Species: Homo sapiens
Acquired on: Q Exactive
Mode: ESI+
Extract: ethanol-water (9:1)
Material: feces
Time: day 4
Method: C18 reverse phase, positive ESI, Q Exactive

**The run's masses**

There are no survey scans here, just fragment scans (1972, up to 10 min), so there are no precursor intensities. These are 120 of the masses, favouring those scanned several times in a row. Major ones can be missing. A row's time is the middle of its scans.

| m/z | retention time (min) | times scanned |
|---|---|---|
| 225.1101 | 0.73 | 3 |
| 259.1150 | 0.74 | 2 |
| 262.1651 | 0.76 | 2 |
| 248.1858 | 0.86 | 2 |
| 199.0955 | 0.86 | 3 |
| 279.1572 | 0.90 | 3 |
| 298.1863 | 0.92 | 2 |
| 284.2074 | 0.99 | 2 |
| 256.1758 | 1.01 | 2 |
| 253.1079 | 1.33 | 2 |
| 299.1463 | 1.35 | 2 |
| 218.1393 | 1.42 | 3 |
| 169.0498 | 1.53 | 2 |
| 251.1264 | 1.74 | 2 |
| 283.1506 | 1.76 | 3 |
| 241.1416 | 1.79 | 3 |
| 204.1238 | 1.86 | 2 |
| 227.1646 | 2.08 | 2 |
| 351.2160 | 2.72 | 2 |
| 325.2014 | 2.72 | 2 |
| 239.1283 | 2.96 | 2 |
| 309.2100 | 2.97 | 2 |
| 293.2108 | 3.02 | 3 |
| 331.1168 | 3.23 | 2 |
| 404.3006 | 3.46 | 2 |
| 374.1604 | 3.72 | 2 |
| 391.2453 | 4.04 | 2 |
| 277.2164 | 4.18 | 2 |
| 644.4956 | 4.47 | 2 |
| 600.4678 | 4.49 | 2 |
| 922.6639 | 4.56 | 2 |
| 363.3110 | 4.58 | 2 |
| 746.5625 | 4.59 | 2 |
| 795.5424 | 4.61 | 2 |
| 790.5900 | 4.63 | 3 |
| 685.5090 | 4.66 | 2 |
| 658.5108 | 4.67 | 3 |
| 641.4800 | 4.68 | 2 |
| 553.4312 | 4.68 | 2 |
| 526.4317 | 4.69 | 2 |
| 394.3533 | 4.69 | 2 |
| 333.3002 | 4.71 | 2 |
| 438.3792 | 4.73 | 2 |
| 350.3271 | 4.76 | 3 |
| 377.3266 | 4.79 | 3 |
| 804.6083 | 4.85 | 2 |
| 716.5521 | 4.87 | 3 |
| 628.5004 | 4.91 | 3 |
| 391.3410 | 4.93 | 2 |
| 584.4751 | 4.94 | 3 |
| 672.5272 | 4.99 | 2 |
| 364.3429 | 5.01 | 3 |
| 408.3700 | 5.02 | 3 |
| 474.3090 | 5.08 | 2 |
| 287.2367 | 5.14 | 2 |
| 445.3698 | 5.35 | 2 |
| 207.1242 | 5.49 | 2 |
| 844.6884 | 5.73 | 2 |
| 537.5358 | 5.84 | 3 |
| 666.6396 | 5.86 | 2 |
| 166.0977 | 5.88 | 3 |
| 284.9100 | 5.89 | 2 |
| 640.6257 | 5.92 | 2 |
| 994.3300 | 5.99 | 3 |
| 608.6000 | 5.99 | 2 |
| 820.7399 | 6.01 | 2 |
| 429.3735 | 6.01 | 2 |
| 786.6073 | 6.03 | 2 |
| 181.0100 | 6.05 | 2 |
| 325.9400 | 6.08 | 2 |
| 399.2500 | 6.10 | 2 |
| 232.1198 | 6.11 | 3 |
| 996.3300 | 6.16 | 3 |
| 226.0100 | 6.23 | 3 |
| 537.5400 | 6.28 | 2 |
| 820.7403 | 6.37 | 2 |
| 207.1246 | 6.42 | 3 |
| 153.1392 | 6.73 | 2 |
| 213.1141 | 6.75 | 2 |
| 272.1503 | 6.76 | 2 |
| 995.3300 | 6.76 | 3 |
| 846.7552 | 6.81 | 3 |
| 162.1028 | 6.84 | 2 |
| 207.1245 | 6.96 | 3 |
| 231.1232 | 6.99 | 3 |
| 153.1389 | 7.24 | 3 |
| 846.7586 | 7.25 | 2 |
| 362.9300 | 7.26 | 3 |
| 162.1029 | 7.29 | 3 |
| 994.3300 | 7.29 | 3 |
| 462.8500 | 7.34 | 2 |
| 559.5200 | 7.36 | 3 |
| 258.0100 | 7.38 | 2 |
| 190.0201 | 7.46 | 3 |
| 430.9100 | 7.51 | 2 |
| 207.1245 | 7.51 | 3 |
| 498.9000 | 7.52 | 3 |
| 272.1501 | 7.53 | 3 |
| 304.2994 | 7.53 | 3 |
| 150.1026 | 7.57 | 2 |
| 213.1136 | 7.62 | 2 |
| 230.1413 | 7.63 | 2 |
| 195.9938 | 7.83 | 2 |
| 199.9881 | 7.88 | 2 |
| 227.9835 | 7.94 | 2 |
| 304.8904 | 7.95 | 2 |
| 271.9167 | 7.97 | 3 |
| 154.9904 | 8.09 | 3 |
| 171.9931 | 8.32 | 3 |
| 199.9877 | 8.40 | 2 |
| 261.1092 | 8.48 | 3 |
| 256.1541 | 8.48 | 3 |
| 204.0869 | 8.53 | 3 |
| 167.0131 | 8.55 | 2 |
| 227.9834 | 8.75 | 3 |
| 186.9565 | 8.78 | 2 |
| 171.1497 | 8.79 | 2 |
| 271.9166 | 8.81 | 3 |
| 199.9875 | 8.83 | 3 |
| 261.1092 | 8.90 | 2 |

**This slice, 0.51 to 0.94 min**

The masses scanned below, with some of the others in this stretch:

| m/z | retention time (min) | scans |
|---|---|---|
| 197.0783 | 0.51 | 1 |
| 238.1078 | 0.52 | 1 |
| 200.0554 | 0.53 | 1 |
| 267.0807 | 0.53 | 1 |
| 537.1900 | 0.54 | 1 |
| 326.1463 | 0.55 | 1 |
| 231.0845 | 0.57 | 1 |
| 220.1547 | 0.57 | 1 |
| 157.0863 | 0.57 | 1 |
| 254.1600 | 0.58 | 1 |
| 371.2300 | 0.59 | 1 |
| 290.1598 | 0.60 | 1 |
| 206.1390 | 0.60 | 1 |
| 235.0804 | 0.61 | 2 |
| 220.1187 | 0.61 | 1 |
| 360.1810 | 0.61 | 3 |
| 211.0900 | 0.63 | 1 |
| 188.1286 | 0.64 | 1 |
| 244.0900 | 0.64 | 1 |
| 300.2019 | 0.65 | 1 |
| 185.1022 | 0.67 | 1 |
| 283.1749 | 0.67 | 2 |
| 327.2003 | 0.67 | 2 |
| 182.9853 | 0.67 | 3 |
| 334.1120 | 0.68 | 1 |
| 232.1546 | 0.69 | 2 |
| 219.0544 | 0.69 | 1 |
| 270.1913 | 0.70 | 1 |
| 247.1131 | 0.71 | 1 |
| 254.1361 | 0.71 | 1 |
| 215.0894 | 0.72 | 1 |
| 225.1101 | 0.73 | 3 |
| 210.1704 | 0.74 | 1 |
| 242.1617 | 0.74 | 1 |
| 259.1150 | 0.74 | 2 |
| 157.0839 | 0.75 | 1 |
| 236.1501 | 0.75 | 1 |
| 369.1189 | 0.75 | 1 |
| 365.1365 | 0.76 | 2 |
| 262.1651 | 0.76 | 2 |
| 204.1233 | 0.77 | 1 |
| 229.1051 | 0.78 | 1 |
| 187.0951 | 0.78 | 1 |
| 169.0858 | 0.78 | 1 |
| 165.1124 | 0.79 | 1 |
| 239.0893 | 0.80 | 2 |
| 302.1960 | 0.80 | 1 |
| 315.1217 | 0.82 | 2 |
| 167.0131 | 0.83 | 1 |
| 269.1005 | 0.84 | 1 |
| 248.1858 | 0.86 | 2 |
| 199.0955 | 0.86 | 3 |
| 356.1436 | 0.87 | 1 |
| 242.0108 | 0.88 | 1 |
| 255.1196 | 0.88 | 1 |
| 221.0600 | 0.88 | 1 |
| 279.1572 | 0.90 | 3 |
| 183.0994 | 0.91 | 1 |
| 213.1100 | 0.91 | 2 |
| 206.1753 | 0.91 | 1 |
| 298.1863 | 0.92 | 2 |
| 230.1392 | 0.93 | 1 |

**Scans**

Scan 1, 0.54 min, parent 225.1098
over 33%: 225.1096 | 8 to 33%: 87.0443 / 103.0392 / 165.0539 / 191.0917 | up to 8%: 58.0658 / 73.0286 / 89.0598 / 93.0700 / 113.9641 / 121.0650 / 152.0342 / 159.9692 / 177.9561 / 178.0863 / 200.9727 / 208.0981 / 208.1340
Assigned product ions: 121.0650 C8H9O+, 103.0392 C4H7O3+, 93.0700 C7H9+, 89.0598 C4H9O2+, 87.0443 C4H7O2+, 73.0286 C3H5O2+. C10H18NaO4+; most likely C10H18O4 as [M+Na]+. No structure assigned.

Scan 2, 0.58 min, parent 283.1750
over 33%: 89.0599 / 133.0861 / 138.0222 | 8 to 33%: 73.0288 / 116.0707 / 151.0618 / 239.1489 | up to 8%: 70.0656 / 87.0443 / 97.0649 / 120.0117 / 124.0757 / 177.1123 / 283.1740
Ion formula C12H27O7+; adduct and structure open. (p = 0.97)

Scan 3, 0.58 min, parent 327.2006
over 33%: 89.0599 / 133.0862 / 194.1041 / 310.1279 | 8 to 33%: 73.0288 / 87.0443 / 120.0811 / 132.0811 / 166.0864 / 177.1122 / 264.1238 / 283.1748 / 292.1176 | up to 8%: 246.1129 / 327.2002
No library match. No confident formula. Fragments with one fitting formula: 120.0811 C8H10N+, 89.0599 C4H9O2+, 87.0443 C4H7O2+, 73.0288 C3H5O2+. Possible markers: 120.0811 (phenylalanine immonium), 89.0599 (polyethylene glycol unit).

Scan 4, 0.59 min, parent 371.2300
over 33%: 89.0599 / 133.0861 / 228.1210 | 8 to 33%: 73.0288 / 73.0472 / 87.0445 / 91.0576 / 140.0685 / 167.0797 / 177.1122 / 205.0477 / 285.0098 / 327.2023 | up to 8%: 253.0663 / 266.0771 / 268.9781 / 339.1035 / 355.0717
Ion formula C16H35O9+; adduct and structure open.

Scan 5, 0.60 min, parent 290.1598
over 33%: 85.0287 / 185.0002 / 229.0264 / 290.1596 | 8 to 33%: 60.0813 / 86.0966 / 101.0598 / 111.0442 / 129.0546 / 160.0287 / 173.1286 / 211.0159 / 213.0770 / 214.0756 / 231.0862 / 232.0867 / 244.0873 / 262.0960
Lipid: CAR 6:1;O2 (C13H23NO6, [M+H]+).

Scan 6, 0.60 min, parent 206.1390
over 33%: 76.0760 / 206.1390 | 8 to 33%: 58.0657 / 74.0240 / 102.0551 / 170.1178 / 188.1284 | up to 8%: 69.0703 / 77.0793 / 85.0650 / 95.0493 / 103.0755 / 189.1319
Peaks explained: 188.1284 C9H18NO3+, 76.0760 C3H10NO+. [M+H]+ of Dexpanthenol (C9H19NO4); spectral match. CC(C)(CO)C(O)C(=O)NCCCO Regioisomers cannot be ruled out by MS2. Belongs to Lipids and lipid-like molecules / Fatty Acyls.

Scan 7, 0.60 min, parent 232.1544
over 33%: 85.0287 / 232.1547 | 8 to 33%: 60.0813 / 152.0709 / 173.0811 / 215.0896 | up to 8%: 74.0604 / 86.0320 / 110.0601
CAR 4:0, C11H21NO4, [M+H]+ (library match). Class: acylcarnitine.

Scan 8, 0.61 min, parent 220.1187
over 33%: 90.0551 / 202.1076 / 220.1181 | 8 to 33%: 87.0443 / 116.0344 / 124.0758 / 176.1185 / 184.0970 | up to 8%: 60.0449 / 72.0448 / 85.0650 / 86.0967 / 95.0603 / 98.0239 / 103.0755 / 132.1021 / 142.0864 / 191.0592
Level 2: pantothenic acid | C9H17NO5 | [M+H]+ | CC(C)(CO)C(O)C(=O)NCCC(=O)O. Class: Organooxygen compounds.

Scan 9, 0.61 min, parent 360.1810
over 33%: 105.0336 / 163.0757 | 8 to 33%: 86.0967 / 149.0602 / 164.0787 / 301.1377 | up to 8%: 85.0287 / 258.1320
Tentatively Di(propylene glycol) dibenzoate, CC(COCC(C)OC(=O)c1ccccc1)OC(=O)c1ccccc1 (C20H22O5, [M+NH4]+). (p = 0.60). Likely class: Benzene and substituted derivatives.
Candidates for C20H22O5 [M+NH4]+, with the chance of each:
- Di(propylene glycol) dibenzoate, CC(COCC(C)OC(=O)c1ccccc1)OC(=O)c1ccccc1 (60%)
- 2-(2-benzoyloxypropoxy)propyl benzoate, CC(COC(=O)c1ccccc1)OCC(C)OC(=O)c1ccccc1 (14%)
- 2-(1-benzoyloxypropan-2-yloxy)propyl benzoate, CC(COC(=O)c1ccccc1)OC(C)COC(=O)c1ccccc1 (6%)
- 3-(3-benzoyloxypropoxy)propyl benzoate, O=C(OCCCOCCCOC(=O)c1ccccc1)c1ccccc1 (4%)
- not listed (16%)

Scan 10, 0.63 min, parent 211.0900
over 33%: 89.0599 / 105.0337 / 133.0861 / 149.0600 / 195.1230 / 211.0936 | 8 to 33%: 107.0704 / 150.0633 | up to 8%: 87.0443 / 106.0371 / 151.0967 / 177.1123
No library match. No confident formula.

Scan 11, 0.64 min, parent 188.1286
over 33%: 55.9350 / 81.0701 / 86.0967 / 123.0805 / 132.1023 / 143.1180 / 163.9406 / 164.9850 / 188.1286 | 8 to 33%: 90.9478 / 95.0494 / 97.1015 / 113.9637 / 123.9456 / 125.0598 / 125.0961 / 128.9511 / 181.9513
C9H18NO3+; most likely C9H17NO3 as [M+H]+. No structure assigned. (p = 0.80).
Candidates for C9H17NO3 [M+H]+, with the chance of each:
- 4-methyl-2-(propanoylamino)pentanoic acid, CCC(=O)NC(CC(C)C)C(=O)O (15%)
- not listed (85%)

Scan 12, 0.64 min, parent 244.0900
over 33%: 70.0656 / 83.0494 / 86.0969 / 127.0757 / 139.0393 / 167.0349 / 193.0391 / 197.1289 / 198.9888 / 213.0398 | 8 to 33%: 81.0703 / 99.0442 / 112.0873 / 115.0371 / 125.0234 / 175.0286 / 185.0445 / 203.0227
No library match. No confident formula.

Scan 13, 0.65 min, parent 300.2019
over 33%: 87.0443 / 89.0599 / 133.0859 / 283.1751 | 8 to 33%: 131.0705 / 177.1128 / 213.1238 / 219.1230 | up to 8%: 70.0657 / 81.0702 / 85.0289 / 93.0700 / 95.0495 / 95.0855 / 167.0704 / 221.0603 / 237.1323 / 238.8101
Fragments: 283.1751 C12H27O7+, 133.0859 C6H13O3+, 89.0599 C4H9O2+, 87.0443 C4H7O2+. [M+NH4]+ of C12H26O7, probably Hexaethylene glycol, OCCOCCOCCOCCOCCOCCO. (p = 0.89). Likely class: Organooxygen compounds.
Candidates for C12H26O7 [M+NH4]+, with the chance of each:
- Hexaethylene glycol, OCCOCCOCCOCCOCCOCCO (89%)
- not listed (11%)

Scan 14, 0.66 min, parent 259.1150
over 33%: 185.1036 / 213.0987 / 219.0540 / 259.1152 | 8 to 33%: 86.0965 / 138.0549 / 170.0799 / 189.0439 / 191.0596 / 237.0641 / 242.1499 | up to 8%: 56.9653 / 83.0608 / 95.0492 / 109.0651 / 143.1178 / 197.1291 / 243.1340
Tentative composition C10H20NaO6+. This ion alone may not settle the call.

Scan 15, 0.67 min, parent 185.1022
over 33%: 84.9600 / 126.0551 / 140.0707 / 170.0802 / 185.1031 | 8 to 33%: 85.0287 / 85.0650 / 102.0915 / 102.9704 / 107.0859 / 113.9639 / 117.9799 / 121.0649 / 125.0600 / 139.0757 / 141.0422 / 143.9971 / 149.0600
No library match. No confident formula.

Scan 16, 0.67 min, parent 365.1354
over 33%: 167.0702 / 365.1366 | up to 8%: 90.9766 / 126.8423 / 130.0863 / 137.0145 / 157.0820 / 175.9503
Tentative composition C20H22NaO5+. This ion alone may not settle the call. (p = 0.58)

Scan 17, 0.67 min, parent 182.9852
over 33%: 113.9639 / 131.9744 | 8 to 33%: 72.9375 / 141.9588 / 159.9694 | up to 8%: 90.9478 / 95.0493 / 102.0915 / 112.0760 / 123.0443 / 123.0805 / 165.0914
Likely iron adduct ion: FeC5H7N2O2+. (p = 0.93)

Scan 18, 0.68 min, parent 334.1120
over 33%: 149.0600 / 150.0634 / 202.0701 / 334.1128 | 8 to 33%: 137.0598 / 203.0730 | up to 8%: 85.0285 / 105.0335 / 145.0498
C12H17N5NaO5+; most likely C12H17N5O5 as [M+Na]+. No structure assigned. (p = 0.92) Likely class: Purine nucleosides.

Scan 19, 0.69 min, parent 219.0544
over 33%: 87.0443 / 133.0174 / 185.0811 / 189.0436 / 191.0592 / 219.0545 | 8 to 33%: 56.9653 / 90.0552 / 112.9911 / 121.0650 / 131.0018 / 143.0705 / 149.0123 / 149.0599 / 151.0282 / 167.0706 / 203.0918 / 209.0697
Likely calcium adduct ion: CaC7H15O5+. A better scan would help confirm this. (p = 0.95)

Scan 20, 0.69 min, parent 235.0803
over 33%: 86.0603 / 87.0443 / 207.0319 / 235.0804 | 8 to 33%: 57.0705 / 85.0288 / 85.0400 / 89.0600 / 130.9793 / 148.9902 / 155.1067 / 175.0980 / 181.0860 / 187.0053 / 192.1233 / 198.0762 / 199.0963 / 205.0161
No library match. No confident formula. Fragments with one fitting formula: 89.0600 C4H9O2+, 87.0443 C4H7O2+, 86.0603 C4H8NO+, 85.0400 C3H5N2O+, 85.0288 C4H5O2+. Possible markers: 89.0600 (polyethylene glycol unit).

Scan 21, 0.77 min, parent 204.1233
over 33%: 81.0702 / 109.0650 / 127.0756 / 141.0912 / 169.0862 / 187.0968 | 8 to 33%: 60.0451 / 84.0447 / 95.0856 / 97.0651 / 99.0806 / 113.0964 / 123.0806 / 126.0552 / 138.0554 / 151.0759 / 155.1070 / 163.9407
Ion formula C9H18NO4+; adduct and structure open. (p = 1.00)

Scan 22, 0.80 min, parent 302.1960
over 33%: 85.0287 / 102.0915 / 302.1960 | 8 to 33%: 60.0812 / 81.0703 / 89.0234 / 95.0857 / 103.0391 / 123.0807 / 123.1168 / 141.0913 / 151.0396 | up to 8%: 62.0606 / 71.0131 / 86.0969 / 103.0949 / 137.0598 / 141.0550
Peaks explained: 123.1168 C9H15+, 123.0807 C8H11O+, 102.0915 C5H12NO+, 95.0857 C7H11+, 89.0234 C3H5O3+, 85.0287 C4H5O2+. [M+H]+ of CAR 8:1;O, C15H27NO5 (rule-based lipid annotation). Only the carbons, unsaturation and extra oxygens of the chain are known.

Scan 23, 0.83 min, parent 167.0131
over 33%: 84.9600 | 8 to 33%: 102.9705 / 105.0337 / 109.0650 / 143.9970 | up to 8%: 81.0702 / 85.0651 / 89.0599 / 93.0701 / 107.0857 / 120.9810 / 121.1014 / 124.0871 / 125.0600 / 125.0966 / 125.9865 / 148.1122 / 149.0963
Likely calcium adduct ion: CaC5H7N2O2+. (p = 0.54)

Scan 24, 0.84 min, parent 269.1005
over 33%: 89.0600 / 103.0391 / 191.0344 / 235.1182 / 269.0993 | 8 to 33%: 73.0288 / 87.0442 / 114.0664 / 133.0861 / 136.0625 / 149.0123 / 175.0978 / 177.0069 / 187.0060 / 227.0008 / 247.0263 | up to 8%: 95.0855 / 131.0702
Tentative composition C11H18NaO6+. This ion alone may not settle the call.

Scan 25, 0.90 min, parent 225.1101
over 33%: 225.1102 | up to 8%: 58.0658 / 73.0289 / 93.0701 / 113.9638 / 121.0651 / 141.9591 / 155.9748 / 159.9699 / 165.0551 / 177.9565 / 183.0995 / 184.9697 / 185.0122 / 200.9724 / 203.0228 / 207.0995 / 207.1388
Tentative composition C10H18NaO4+. A better scan would help confirm this.

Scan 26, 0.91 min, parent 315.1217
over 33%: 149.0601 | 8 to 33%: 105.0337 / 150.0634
[M+H]+ of C18H18O5, probably Diethylene glycol dibenzoate, O=C(OCCOCCOC(=O)c1ccccc1)c1ccccc1. (p = 0.84).
Candidates for C18H18O5 [M+H]+, with the chance of each:
- Diethylene glycol dibenzoate, O=C(OCCOCCOC(=O)c1ccccc1)c1ccccc1 (84%)
- not listed (16%)

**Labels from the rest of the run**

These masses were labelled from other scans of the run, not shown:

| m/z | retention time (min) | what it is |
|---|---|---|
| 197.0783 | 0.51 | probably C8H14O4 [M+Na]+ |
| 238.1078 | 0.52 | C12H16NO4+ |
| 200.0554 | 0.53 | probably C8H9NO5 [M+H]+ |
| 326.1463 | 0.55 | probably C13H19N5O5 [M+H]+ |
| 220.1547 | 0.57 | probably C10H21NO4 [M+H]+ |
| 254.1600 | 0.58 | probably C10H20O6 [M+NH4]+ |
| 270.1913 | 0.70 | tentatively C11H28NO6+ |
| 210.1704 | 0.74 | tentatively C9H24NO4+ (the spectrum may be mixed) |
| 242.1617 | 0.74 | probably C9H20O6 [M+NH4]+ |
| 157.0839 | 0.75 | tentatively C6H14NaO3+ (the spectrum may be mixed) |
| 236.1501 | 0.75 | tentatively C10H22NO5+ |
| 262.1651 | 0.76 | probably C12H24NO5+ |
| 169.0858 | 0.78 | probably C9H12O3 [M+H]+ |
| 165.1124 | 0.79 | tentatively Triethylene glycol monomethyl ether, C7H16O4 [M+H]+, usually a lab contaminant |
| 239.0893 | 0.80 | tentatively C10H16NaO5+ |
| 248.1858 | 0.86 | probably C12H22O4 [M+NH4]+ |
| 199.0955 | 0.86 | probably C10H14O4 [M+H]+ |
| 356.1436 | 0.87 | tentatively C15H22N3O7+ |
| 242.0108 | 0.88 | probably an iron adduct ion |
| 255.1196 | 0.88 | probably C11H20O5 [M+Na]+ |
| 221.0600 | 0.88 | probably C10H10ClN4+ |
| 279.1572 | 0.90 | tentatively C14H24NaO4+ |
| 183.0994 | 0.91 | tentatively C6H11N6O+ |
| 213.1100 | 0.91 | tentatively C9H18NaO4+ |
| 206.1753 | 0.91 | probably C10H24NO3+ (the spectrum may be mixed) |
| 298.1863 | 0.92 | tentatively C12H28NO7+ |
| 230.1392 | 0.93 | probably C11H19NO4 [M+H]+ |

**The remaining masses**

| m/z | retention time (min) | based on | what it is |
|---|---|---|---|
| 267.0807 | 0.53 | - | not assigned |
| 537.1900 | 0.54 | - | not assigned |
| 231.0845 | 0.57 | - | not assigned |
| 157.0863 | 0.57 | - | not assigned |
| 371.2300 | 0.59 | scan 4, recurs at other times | probably C16H35O9+ (perhaps background, or a peak's tail) |
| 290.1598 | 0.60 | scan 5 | CAR 6:1;O2, C13H23NO6 [M+H]+ |
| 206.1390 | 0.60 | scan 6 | putatively Dexpanthenol, C9H19NO4 [M+H]+ |
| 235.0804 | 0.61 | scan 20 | not assigned |
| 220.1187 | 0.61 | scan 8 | putatively pantothenic acid, C9H17NO5 [M+H]+ |
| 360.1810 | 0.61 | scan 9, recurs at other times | tentatively Di(propylene glycol) dibenzoate, C20H22O5 [M+NH4]+, usually a lab contaminant (perhaps background, or a peak's tail) |
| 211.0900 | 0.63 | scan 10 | not assigned |
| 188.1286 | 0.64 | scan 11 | probably C9H17NO3 [M+H]+ |
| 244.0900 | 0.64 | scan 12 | not assigned |
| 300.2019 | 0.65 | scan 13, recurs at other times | likely Hexaethylene glycol, C12H26O7 [M+NH4]+, usually a lab contaminant (perhaps background, or a peak's tail) |
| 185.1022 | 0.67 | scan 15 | not assigned |
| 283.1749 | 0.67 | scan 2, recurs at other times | C12H27O7+ (perhaps background, or a peak's tail) |
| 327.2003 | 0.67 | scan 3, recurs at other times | not assigned (perhaps background, or a peak's tail) |
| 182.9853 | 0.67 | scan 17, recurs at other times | probably an iron adduct ion (perhaps background, or a peak's tail) |
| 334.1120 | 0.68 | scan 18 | probably C12H17N5O5 [M+Na]+ |
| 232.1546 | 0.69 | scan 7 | putatively CAR 4:0, C11H21NO4 [M+H]+ |
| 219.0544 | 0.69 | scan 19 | probably a calcium adduct ion |
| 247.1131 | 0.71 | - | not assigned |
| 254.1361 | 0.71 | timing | probably [M+Na]+ of the molecule that gives 232.1546 (putatively CAR 4:0) |
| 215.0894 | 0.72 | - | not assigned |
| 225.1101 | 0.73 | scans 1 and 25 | probably C10H18O4 [M+Na]+ |
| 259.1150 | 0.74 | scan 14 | tentatively C10H20NaO6+ |
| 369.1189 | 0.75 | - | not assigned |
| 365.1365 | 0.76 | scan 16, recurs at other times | tentatively C20H22NaO5+ (perhaps background, or a peak's tail) |
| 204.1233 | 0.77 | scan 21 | C9H18NO4+ |
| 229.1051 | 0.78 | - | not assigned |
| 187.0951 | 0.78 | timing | probably [M+Na]+ of the molecule that gives 165.1124 (tentatively Triethylene glycol monomethyl ether), usually a lab contaminant |
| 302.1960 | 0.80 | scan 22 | CAR 8:1;O, C15H27NO5 [M+H]+ |
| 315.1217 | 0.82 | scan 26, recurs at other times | likely Diethylene glycol dibenzoate, C18H18O5 [M+H]+, usually a lab contaminant (perhaps background, or a peak's tail) |
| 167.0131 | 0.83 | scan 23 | probably a calcium adduct ion |
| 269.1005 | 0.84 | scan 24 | tentatively C11H18NaO6+ |

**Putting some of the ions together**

- At 0.69 min, 2 masses probably come from one molecule, putatively CAR 4:0 (C11H21NO4): 232.1546 [M+H]+ and 254.1361 [M+Na]+.
- At 0.79 min, 2 masses probably come from one molecule, tentatively Triethylene glycol monomethyl ether (C7H16O4), usually a lab contaminant: 165.1124 [M+H]+ and 187.0951 [M+Na]+.